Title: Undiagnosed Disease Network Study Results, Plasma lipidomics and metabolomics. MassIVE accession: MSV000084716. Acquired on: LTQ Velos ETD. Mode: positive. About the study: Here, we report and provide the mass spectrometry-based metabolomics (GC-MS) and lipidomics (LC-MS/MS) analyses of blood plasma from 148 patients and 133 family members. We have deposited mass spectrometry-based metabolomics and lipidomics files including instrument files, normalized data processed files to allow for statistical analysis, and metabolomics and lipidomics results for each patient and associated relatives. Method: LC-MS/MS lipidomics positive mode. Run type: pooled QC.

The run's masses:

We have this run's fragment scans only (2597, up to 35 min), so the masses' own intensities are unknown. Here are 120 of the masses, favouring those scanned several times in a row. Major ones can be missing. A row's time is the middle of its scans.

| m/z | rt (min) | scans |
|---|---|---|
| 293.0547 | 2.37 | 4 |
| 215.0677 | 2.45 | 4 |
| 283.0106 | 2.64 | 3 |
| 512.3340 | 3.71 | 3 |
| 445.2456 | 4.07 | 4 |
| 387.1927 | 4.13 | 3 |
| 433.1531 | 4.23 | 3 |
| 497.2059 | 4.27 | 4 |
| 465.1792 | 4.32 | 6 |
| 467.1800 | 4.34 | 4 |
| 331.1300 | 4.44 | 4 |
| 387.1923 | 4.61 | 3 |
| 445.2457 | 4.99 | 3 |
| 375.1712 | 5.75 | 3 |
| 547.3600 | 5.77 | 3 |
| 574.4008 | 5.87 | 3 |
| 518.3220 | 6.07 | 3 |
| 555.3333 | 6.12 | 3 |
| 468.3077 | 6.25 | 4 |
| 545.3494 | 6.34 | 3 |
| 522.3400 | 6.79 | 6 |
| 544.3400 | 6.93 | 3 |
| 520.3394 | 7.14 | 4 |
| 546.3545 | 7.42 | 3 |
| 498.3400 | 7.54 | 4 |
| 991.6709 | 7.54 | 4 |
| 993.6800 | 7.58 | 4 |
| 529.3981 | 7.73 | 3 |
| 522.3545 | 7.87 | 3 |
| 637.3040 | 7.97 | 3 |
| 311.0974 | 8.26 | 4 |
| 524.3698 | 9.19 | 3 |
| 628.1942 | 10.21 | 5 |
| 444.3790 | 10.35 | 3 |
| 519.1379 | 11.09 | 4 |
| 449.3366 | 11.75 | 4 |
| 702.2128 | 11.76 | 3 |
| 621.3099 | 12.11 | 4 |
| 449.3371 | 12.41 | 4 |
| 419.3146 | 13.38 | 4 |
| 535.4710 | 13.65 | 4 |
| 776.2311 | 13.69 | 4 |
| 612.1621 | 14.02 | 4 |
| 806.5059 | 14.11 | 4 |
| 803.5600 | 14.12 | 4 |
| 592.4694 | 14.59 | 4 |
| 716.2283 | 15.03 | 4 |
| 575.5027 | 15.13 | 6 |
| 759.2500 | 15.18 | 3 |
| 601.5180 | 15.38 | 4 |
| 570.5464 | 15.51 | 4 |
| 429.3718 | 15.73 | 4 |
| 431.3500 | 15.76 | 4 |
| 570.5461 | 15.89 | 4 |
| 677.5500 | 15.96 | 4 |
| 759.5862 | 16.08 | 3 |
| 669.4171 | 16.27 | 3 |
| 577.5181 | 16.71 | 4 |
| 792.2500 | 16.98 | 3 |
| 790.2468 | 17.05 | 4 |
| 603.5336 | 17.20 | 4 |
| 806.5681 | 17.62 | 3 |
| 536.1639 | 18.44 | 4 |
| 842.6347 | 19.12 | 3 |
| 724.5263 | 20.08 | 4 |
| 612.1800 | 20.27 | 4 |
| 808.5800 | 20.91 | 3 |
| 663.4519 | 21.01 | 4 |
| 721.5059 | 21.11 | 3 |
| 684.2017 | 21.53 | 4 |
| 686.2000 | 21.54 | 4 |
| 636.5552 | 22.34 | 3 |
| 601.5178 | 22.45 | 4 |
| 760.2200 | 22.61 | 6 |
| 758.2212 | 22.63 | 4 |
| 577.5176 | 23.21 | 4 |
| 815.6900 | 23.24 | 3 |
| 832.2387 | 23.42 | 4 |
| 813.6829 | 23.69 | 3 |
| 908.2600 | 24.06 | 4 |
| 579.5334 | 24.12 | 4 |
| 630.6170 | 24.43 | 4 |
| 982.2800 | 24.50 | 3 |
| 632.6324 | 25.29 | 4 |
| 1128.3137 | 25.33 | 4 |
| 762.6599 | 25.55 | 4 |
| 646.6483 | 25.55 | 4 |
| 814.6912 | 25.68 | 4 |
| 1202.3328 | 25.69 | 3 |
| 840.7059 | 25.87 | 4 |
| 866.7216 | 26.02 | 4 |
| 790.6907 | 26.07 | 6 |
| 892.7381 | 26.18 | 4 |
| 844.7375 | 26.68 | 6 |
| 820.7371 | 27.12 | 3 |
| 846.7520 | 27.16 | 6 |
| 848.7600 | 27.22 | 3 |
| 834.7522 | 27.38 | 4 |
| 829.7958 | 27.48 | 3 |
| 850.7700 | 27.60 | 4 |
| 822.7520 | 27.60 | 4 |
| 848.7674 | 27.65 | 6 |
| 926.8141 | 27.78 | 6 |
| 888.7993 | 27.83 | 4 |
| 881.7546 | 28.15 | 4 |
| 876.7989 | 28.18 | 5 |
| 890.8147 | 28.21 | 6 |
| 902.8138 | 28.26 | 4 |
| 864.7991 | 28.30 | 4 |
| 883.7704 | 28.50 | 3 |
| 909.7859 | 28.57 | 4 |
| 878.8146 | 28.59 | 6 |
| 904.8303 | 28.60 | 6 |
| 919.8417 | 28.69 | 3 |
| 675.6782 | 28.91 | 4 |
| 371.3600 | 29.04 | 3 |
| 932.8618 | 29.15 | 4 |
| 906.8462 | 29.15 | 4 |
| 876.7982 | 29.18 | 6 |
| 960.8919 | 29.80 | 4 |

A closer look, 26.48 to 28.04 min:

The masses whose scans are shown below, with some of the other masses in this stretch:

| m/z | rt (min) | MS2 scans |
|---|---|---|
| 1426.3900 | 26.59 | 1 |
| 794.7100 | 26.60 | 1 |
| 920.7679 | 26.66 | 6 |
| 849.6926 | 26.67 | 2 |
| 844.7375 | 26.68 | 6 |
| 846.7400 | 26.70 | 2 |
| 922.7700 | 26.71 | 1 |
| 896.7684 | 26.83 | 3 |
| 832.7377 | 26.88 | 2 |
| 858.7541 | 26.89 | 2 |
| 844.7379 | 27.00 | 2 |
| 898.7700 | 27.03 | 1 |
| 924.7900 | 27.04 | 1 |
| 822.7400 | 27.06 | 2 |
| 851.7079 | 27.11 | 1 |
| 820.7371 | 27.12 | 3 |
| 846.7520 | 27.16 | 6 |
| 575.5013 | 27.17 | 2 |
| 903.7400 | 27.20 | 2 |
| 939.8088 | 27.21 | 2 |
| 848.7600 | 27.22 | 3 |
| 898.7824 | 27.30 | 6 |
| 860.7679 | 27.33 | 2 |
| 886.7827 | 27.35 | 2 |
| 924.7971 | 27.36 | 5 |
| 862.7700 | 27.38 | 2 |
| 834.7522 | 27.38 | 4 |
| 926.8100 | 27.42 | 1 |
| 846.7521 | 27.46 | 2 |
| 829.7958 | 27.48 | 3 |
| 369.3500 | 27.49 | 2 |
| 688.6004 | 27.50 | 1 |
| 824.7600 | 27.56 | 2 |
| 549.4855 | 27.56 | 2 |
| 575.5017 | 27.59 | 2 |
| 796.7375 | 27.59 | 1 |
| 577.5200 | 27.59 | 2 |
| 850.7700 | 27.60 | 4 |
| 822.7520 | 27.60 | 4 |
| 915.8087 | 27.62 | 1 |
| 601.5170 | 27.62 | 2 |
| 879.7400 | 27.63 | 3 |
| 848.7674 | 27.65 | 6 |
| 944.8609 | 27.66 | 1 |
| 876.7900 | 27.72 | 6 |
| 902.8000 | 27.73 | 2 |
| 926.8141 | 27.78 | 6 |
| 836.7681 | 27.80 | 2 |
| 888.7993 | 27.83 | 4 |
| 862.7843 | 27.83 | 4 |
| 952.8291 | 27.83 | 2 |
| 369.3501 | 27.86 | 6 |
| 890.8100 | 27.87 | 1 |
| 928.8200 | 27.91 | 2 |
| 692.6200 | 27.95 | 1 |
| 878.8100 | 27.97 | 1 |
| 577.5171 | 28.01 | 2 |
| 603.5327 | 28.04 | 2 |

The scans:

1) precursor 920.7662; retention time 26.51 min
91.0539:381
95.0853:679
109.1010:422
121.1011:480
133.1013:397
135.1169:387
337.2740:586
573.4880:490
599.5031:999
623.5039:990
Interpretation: [M+NH4]+ of TG 56:8, C59H98O6 (rule-based lipid annotation).
Peaks: m/z 91.0539 C7H7+; m/z 95.0853 C7H11+; m/z 109.1010 C8H13+; m/z 121.1011 C9H13+; m/z 133.1013 C10H13+; m/z 135.1169 C10H15+; m/z 337.2740 C21H37O3+; m/z 573.4880 C37H65O4+; m/z 599.5031 C39H67O4+; m/z 623.5039 C41H67O4+

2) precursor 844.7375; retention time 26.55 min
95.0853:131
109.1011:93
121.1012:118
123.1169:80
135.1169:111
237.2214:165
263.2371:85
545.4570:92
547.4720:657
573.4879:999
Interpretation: Lipid: TG 50:4 (C53H94O6, [M+NH4]+). Sum composition; the individual chains are not resolved.
Peaks: m/z 95.0853 C7H11+; m/z 109.1011 C8H13+; m/z 121.1012 C9H13+; m/z 123.1169 C9H15+; m/z 135.1169 C10H15+; m/z 237.2214 C16H29O+; m/z 263.2371 C18H31O+; m/z 545.4570 C35H61O4+; m/z 547.4720 C35H63O4+; m/z 573.4879 C37H65O4+

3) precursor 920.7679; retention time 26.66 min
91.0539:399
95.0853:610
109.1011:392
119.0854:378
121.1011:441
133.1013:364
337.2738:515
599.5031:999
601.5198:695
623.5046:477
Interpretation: [M+NH4]+ of TG 56:8, C59H98O6 (rule-based lipid annotation).
Peaks: m/z 91.0539 C7H7+; m/z 95.0853 C7H11+; m/z 109.1011 C8H13+; m/z 119.0854 C9H11+; m/z 121.1011 C9H13+; m/z 133.1013 C10H13+; m/z 337.2738 C21H37O3+; m/z 599.5031 C39H67O4+; m/z 601.5198 C39H69O4+; m/z 623.5046 C41H67O4+

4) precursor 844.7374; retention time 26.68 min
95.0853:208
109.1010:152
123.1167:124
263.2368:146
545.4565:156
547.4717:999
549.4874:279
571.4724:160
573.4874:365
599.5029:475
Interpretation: [M+NH4]+ of TG 50:4, C53H94O6 (rule-based lipid annotation).
Peaks: m/z 95.0853 C7H11+; m/z 109.1010 C8H13+; m/z 123.1167 C9H15+; m/z 263.2368 C18H31O+; m/z 545.4565 C35H61O4+; m/z 547.4717 C35H63O4+; m/z 549.4874 C35H65O4+; m/z 571.4724 C37H63O4+; m/z 573.4874 C37H65O4+; m/z 599.5029 C39H67O4+

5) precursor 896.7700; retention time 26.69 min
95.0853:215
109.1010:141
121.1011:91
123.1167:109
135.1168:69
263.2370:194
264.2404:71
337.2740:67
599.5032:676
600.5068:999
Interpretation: Level 3: TG 54:6 | C57H98O6 | [M+NH4]+.
Peaks: m/z 95.0853 C7H11+; m/z 109.1010 C8H13+; m/z 121.1011 C9H13+; m/z 123.1167 C9H15+; m/z 135.1168 C10H15+; m/z 263.2370 C18H31O+; m/z 337.2740 C21H37O3+; m/z 599.5032 C39H67O4+

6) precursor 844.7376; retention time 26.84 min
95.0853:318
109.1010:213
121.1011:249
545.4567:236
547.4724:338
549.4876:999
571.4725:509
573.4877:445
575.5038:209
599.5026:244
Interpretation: triacylglycerol; TG 50:4; C53H94O6; [M+NH4]+.
Peaks: m/z 95.0853 C7H11+; m/z 109.1010 C8H13+; m/z 121.1011 C9H13+; m/z 545.4567 C35H61O4+; m/z 547.4724 C35H63O4+; m/z 549.4876 C35H65O4+; m/z 571.4725 C37H63O4+; m/z 573.4877 C37H65O4+; m/z 575.5038 C37H67O4+; m/z 599.5026 C39H67O4+

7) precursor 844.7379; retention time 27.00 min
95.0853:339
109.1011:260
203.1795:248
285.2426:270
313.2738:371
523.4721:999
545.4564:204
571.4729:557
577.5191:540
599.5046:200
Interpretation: Level 3: TG 50:4 | C53H94O6 | [M+NH4]+.
Peaks: m/z 95.0853 C7H11+; m/z 109.1011 C8H13+; m/z 203.1795 C15H23+; m/z 285.2426 C17H33O3+; m/z 313.2738 C19H37O3+; m/z 523.4721 C33H63O4+; m/z 545.4564 C35H61O4+; m/z 571.4729 C37H63O4+; m/z 577.5191 C37H69O4+; m/z 599.5046 C39H67O4+

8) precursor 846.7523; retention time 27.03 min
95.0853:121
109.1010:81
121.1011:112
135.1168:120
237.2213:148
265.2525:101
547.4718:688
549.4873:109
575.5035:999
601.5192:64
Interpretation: [M+NH4]+ of TG 50:3, C53H96O6 (rule-based lipid annotation).
Peaks: m/z 95.0853 C7H11+; m/z 109.1010 C8H13+; m/z 121.1011 C9H13+; m/z 135.1168 C10H15+; m/z 237.2213 C16H29O+; m/z 265.2525 C18H33O+; m/z 547.4718 C35H63O4+; m/z 549.4873 C35H65O4+; m/z 575.5035 C37H67O4+; m/z 601.5192 C39H69O4+

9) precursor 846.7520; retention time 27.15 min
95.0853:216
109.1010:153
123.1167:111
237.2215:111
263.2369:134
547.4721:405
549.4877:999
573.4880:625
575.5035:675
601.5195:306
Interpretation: Lipid: TG 50:3 (C53H96O6, [M+NH4]+).
Peaks: m/z 95.0853 C7H11+; m/z 109.1010 C8H13+; m/z 123.1167 C9H15+; m/z 237.2215 C16H29O+; m/z 263.2369 C18H31O+; m/z 547.4721 C35H63O4+; m/z 549.4877 C35H65O4+; m/z 573.4880 C37H65O4+; m/z 575.5035 C37H67O4+; m/z 601.5195 C39H69O4+

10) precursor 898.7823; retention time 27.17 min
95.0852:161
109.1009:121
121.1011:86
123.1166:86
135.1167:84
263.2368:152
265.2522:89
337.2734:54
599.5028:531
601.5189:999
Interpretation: triacylglycerol; TG 54:5; C57H100O6; [M+NH4]+.
Peaks: m/z 95.0852 C7H11+; m/z 109.1009 C8H13+; m/z 121.1011 C9H13+; m/z 123.1166 C9H15+; m/z 135.1167 C10H15+; m/z 263.2368 C18H31O+; m/z 265.2522 C18H33O+; m/z 337.2734 C21H37O3+; m/z 599.5028 C39H67O4+; m/z 601.5189 C39H69O4+

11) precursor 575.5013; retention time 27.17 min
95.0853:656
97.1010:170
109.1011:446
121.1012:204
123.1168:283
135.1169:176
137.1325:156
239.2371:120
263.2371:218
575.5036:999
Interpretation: Ion formula C37H67O4+; adduct and structure open. Confidence 0.99. Class: Glycerolipids.
Peaks: m/z 95.0853 C7H11+; m/z 97.1010 C7H13+; m/z 109.1011 C8H13+; m/z 121.1012 C9H13+; m/z 123.1168 C9H15+; m/z 135.1169 C10H15+; m/z 137.1325 C10H17+; m/z 239.2371 C16H31O+; m/z 263.2371 C18H31O+; m/z 575.5036 precursor

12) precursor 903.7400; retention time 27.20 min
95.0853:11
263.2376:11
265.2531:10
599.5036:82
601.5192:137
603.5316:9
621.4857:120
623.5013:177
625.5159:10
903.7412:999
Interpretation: Ion C57H100NaO6+, likely [M+Na]+ of C57H100O6; structure open. Confidence 0.99. Class: Glycerolipids.
Peaks: m/z 95.0853 C7H11+; m/z 263.2376 C18H31O+; m/z 265.2531 C18H33O+; m/z 599.5036 C39H67O4+; m/z 601.5192 C39H69O4+; m/z 603.5316 C37H72NaO4+; m/z 625.5159 C39H70NaO4+; m/z 903.7412 precursor

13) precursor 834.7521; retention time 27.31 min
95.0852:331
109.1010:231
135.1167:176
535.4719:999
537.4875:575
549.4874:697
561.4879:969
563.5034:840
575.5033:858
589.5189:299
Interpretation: triacylglycerol; TG 49:2; C52H96O6; [M+NH4]+.
Peaks: m/z 95.0852 C7H11+; m/z 109.1010 C8H13+; m/z 135.1167 C10H15+; m/z 535.4719 C34H63O4+; m/z 537.4875 C34H65O4+; m/z 549.4874 C35H65O4+; m/z 561.4879 C36H65O4+; m/z 563.5034 C36H67O4+; m/z 575.5033 C37H67O4+; m/z 589.5189 C38H69O4+

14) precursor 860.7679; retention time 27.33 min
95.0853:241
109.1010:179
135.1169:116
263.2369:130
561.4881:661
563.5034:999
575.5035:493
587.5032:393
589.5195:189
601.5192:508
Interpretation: triacylglycerol; TG 51:3; C54H98O6; [M+NH4]+.
Peaks: m/z 95.0853 C7H11+; m/z 109.1010 C8H13+; m/z 135.1169 C10H15+; m/z 263.2369 C18H31O+; m/z 561.4881 C36H65O4+; m/z 563.5034 C36H67O4+; m/z 575.5035 C37H67O4+; m/z 587.5032 C38H67O4+; m/z 589.5195 C38H69O4+; m/z 601.5192 C39H69O4+

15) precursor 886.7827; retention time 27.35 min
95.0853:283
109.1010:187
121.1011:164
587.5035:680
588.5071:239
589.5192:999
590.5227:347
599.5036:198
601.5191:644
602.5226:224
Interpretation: Lipid: TG 53:4 (C56H100O6, [M+NH4]+).
Peaks: m/z 95.0853 C7H11+; m/z 109.1010 C8H13+; m/z 121.1011 C9H13+; m/z 587.5035 C38H67O4+; m/z 589.5192 C38H69O4+; m/z 599.5036 C39H67O4+; m/z 601.5191 C39H69O4+

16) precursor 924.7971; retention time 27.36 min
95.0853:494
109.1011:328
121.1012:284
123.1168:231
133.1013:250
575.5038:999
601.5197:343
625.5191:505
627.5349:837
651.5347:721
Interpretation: triacylglycerol; TG 56:6; C59H102O6; [M+NH4]+.
Peaks: m/z 95.0853 C7H11+; m/z 109.1011 C8H13+; m/z 121.1012 C9H13+; m/z 123.1168 C9H15+; m/z 133.1013 C10H13+; m/z 575.5038 C37H67O4+; m/z 601.5197 C39H69O4+; m/z 625.5191 C41H69O4+; m/z 627.5349 C41H71O4+; m/z 651.5347 C43H71O4+

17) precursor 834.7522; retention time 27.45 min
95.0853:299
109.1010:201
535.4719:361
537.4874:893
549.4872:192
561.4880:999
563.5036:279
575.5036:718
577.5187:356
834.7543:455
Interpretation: [M+NH4]+ of TG 49:2, C52H96O6 (rule-based lipid annotation).
Peaks: m/z 95.0853 C7H11+; m/z 109.1010 C8H13+; m/z 535.4719 C34H63O4+; m/z 537.4874 C34H65O4+; m/z 549.4872 C35H65O4+; m/z 561.4880 C36H65O4+; m/z 563.5036 C36H67O4+; m/z 575.5036 C37H67O4+; m/z 577.5187 C37H69O4+; m/z 834.7543 precursor

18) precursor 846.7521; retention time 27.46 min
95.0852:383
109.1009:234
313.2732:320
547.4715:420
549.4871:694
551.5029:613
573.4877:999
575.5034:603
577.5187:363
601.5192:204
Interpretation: [M+NH4]+ of TG 50:3, C53H96O6 (rule-based lipid annotation).
Peaks: m/z 95.0852 C7H11+; m/z 109.1009 C8H13+; m/z 313.2732 C19H37O3+; m/z 547.4715 C35H63O4+; m/z 549.4871 C35H65O4+; m/z 551.5029 C35H67O4+; m/z 573.4877 C37H65O4+; m/z 575.5034 C37H67O4+; m/z 577.5187 C37H69O4+; m/z 601.5192 C39H69O4+

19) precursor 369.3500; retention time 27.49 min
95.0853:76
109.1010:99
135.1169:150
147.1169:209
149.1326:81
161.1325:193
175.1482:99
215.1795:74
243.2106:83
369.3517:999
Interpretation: Ion formula C27H45+; adduct and structure open. Confidence 1.00. Class: Steroids and steroid derivatives.
Peaks: m/z 95.0853 C7H11+; m/z 109.1010 C8H13+; m/z 135.1169 C10H15+; m/z 147.1169 C11H15+; m/z 149.1326 C11H17+; m/z 161.1325 C12H17+; m/z 175.1482 C13H19+; m/z 215.1795 C16H23+; m/z 243.2106 C18H27+; m/z 369.3517 precursor

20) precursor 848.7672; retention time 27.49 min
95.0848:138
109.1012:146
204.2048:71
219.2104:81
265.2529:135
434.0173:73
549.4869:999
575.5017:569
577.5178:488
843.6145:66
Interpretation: Level 3: TG 50:2 | C53H98O6 | [M+NH4]+.
Peaks: m/z 95.0848 C7H11+; m/z 109.1012 C8H13+; m/z 219.2104 C16H27+; m/z 265.2529 C18H33O+; m/z 549.4869 C35H65O4+; m/z 575.5017 C37H67O4+; m/z 577.5178 C37H69O4+

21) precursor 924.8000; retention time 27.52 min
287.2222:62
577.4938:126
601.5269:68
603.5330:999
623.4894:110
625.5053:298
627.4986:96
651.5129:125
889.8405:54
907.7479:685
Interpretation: Ion formula C59H106NO6+; adduct and structure open. Confidence 0.96. Class: Glycerolipids.
Peaks: m/z 287.2222 C16H31O4+; m/z 603.5330 C39H71O4+; m/z 623.4894 C40H65NO4+•; m/z 625.5053 C40H67NO4+•; m/z 627.4986 C40H67O5+

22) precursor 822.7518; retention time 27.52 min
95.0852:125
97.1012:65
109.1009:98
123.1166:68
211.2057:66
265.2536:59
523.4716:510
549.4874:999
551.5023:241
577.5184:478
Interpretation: [M+NH4]+ of TG 48:1, C51H96O6 (rule-based lipid annotation).
Peaks: m/z 95.0852 C7H11+; m/z 97.1012 C7H13+; m/z 109.1009 C8H13+; m/z 123.1166 C9H15+; m/z 211.2057 C14H27O+; m/z 523.4716 C33H63O4+; m/z 549.4874 C35H65O4+; m/z 551.5023 C35H67O4+; m/z 577.5184 C37H69O4+

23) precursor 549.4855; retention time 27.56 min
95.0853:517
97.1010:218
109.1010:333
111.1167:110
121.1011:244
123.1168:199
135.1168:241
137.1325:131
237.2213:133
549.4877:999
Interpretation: Ion C35H65O4+, likely [M+H-H2O]+ of C35H66O5; structure open. Confidence 0.92. Class: Glycerolipids.
Peaks: m/z 95.0853 C7H11+; m/z 97.1010 C7H13+; m/z 109.1010 C8H13+; m/z 111.1167 C8H15+; m/z 121.1011 C9H13+; m/z 123.1168 C9H15+; m/z 135.1168 C10H15+; m/z 137.1325 C10H17+; m/z 237.2213 C16H29O+; m/z 549.4877 precursor

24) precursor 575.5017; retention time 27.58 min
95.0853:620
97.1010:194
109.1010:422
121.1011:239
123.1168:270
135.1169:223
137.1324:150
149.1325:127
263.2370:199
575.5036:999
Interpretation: Ion formula C37H67O4+; adduct and structure open. Confidence 0.99. Class: Glycerolipids.
Peaks: m/z 95.0853 C7H11+; m/z 97.1010 C7H13+; m/z 109.1010 C8H13+; m/z 121.1011 C9H13+; m/z 123.1168 C9H15+; m/z 135.1169 C10H15+; m/z 137.1324 C10H17+; m/z 149.1325 C11H17+; m/z 263.2370 C18H31O+; m/z 575.5036 precursor

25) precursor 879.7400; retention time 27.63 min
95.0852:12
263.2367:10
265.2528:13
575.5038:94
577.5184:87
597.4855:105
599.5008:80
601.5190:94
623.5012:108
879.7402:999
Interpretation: Ion C55H100NaO6+, likely [M+Na]+ of C55H100O6; structure open. Confidence 0.99. Class: Glycerolipids.
Peaks: m/z 95.0852 C7H11+; m/z 263.2367 C18H31O+; m/z 265.2528 C18H33O+; m/z 575.5038 C37H67O4+; m/z 577.5184 C37H69O4+; m/z 599.5008 C37H68NaO4+; m/z 601.5190 C39H69O4+; m/z 623.5012 C39H68NaO4+; m/z 879.7402 precursor

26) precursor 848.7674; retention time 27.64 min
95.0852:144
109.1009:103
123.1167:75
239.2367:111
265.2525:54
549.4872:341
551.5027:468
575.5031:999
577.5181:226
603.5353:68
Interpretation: [M+NH4]+ of TG 50:2, C53H98O6 (rule-based lipid annotation).
Peaks: m/z 95.0852 C7H11+; m/z 109.1009 C8H13+; m/z 123.1167 C9H15+; m/z 239.2367 C16H31O+; m/z 265.2525 C18H33O+; m/z 549.4872 C35H65O4+; m/z 551.5027 C35H67O4+; m/z 575.5031 C37H67O4+; m/z 577.5181 C37H69O4+; m/z 603.5353 C39H71O4+

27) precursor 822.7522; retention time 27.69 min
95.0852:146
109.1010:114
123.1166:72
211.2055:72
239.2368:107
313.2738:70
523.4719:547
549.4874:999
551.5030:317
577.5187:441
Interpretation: triacylglycerol; TG 48:1; C51H96O6; [M+NH4]+.
Peaks: m/z 95.0852 C7H11+; m/z 109.1010 C8H13+; m/z 123.1166 C9H15+; m/z 211.2055 C14H27O+; m/z 239.2368 C16H31O+; m/z 313.2738 C19H37O3+; m/z 523.4719 C33H63O4+; m/z 549.4874 C35H65O4+; m/z 551.5030 C35H67O4+; m/z 577.5187 C37H69O4+

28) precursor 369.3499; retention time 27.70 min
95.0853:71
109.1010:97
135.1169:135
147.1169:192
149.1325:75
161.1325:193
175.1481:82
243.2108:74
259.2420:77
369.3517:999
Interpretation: Ion formula C27H45+; adduct and structure open. Confidence 1.00. Class: Steroids and steroid derivatives.
Peaks: m/z 95.0853 C7H11+; m/z 109.1010 C8H13+; m/z 135.1169 C10H15+; m/z 147.1169 C11H15+; m/z 149.1325 C11H17+; m/z 161.1325 C12H17+; m/z 175.1481 C13H19+; m/z 243.2108 C18H27+; m/z 259.2420 C19H31+; m/z 369.3517 precursor

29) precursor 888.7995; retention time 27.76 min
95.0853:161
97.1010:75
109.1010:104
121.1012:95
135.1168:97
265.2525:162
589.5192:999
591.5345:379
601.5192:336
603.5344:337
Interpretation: triacylglycerol; TG 53:3; C56H102O6; [M+NH4]+.
Peaks: m/z 95.0853 C7H11+; m/z 97.1010 C7H13+; m/z 109.1010 C8H13+; m/z 121.1012 C9H13+; m/z 135.1168 C10H15+; m/z 265.2525 C18H33O+; m/z 589.5192 C38H69O4+; m/z 591.5345 C38H71O4+; m/z 601.5192 C39H69O4+; m/z 603.5344 C39H71O4+

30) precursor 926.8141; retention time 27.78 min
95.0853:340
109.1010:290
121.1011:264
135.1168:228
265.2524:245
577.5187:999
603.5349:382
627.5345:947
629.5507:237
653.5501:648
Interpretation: [M+NH4]+ of TG 56:5, C59H104O6 (rule-based lipid annotation).
Peaks: m/z 95.0853 C7H11+; m/z 109.1010 C8H13+; m/z 121.1011 C9H13+; m/z 135.1168 C10H15+; m/z 265.2524 C18H33O+; m/z 577.5187 C37H69O4+; m/z 603.5349 C39H71O4+; m/z 627.5345 C41H71O4+; m/z 629.5507 C41H73O4+; m/z 653.5501 C43H73O4+

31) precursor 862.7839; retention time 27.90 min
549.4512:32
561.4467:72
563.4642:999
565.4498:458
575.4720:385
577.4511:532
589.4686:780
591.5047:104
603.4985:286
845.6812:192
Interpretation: Ion formula C54H104NO6+; adduct and structure open. A better scan would help confirm this. Much of the strong signal is not assigned to this ion.

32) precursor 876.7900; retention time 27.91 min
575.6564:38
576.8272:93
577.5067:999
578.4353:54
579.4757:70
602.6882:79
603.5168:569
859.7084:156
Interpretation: Best ion formula, uncertain: C55H104NO6+. What was isolated is the M+2 isotope of that ion. Confidence 0.70.

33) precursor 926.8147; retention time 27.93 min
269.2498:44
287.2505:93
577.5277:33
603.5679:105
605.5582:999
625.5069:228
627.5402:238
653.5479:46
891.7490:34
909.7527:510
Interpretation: Ion formula C59H108NO6+; adduct and structure open.

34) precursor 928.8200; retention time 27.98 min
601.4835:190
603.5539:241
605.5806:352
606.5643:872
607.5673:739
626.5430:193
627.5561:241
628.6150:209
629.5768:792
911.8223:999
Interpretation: Ion formula C59H108NO6+; adduct and structure open. What was isolated is the M+2 isotope of that ion.

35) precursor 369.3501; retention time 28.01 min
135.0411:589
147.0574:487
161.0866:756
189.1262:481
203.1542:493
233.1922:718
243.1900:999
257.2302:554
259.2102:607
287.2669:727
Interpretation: Ion formula C27H45+; adduct and structure open. A better scan would help confirm this. Much of the strong signal is not assigned to this ion.

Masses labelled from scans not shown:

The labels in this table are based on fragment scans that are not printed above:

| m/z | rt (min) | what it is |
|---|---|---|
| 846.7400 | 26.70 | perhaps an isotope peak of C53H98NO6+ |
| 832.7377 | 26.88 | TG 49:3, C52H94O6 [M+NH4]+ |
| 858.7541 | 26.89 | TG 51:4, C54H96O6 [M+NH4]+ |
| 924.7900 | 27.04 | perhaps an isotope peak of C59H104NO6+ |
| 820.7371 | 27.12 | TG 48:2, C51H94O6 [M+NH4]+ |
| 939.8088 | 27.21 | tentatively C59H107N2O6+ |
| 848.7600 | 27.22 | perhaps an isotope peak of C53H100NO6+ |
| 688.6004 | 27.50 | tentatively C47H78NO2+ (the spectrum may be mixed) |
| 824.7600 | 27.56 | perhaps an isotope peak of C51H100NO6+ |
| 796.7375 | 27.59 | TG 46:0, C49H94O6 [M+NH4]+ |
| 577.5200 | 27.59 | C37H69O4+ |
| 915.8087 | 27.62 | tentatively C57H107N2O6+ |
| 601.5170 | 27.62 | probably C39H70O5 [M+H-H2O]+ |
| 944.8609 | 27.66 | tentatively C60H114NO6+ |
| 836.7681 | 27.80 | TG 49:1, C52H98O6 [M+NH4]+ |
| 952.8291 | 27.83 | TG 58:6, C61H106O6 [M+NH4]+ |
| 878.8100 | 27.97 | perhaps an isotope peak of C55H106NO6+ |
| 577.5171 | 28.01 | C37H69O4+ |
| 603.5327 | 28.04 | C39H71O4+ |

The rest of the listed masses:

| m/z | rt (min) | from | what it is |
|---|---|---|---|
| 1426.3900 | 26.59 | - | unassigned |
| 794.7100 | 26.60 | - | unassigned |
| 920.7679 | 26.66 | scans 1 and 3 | TG 56:8, C59H98O6 [M+NH4]+ |
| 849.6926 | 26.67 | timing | probably [M+Na]+ of the molecule that gives 844.7375 (TG 50:4) |
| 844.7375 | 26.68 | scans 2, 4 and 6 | TG 50:4, C53H94O6 [M+NH4]+ |
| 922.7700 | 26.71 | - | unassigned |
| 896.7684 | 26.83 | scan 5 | TG 54:6, C57H98O6 [M+NH4]+ |
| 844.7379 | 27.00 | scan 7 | TG 50:4, C53H94O6 [M+NH4]+ |
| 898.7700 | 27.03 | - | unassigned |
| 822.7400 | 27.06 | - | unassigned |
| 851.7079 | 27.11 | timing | probably [M+Na]+ of the molecule that gives 846.7520 (TG 50:3) |
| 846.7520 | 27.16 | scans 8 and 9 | TG 50:3, C53H96O6 [M+NH4]+ |
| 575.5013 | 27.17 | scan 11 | C37H67O4+ |
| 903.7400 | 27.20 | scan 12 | probably C57H100O6 [M+Na]+ |
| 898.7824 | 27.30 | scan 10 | TG 54:5, C57H100O6 [M+NH4]+ |
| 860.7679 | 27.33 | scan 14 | TG 51:3, C54H98O6 [M+NH4]+ |
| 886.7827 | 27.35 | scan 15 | TG 53:4, C56H100O6 [M+NH4]+ |
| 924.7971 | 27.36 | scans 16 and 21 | TG 56:6, C59H102O6 [M+NH4]+ |
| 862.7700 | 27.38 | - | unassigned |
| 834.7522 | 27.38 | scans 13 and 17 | TG 49:2, C52H96O6 [M+NH4]+ |
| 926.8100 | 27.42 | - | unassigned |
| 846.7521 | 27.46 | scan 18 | TG 50:3, C53H96O6 [M+NH4]+ |
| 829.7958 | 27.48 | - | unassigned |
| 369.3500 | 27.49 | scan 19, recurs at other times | C27H45+ (perhaps background, or a peak's tail) |
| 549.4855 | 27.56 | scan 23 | probably C35H66O5 [M+H-H2O]+ |
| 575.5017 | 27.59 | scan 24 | C37H67O4+ |
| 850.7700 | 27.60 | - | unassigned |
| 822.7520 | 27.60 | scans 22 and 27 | TG 48:1, C51H96O6 [M+NH4]+ |
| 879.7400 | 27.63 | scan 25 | probably C55H100O6 [M+Na]+ |
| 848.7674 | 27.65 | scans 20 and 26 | TG 50:2, C53H98O6 [M+NH4]+ |
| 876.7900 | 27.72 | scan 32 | perhaps an isotope peak of C55H104NO6+ |
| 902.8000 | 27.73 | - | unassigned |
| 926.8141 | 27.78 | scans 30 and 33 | TG 56:5, C59H104O6 [M+NH4]+ |
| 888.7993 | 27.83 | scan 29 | TG 53:3, C56H102O6 [M+NH4]+ |
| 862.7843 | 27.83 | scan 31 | probably C54H104NO6+ (the spectrum may be mixed) |
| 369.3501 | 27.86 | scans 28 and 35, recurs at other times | C27H45+ (perhaps background, or a peak's tail) |
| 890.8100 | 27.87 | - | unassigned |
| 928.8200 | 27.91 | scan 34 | perhaps an isotope peak of C59H108NO6+ |
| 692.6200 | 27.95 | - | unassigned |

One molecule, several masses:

- At 26.68 min, 2 masses probably come from one molecule, TG 50:4 (C53H94O6): 844.7375 [M+NH4]+ and 849.6926 [M+Na]+.
- At 27.16 min, 2 masses probably come from one molecule, TG 50:3 (C53H96O6): 846.7520 [M+NH4]+ and 851.7079 [M+Na]+.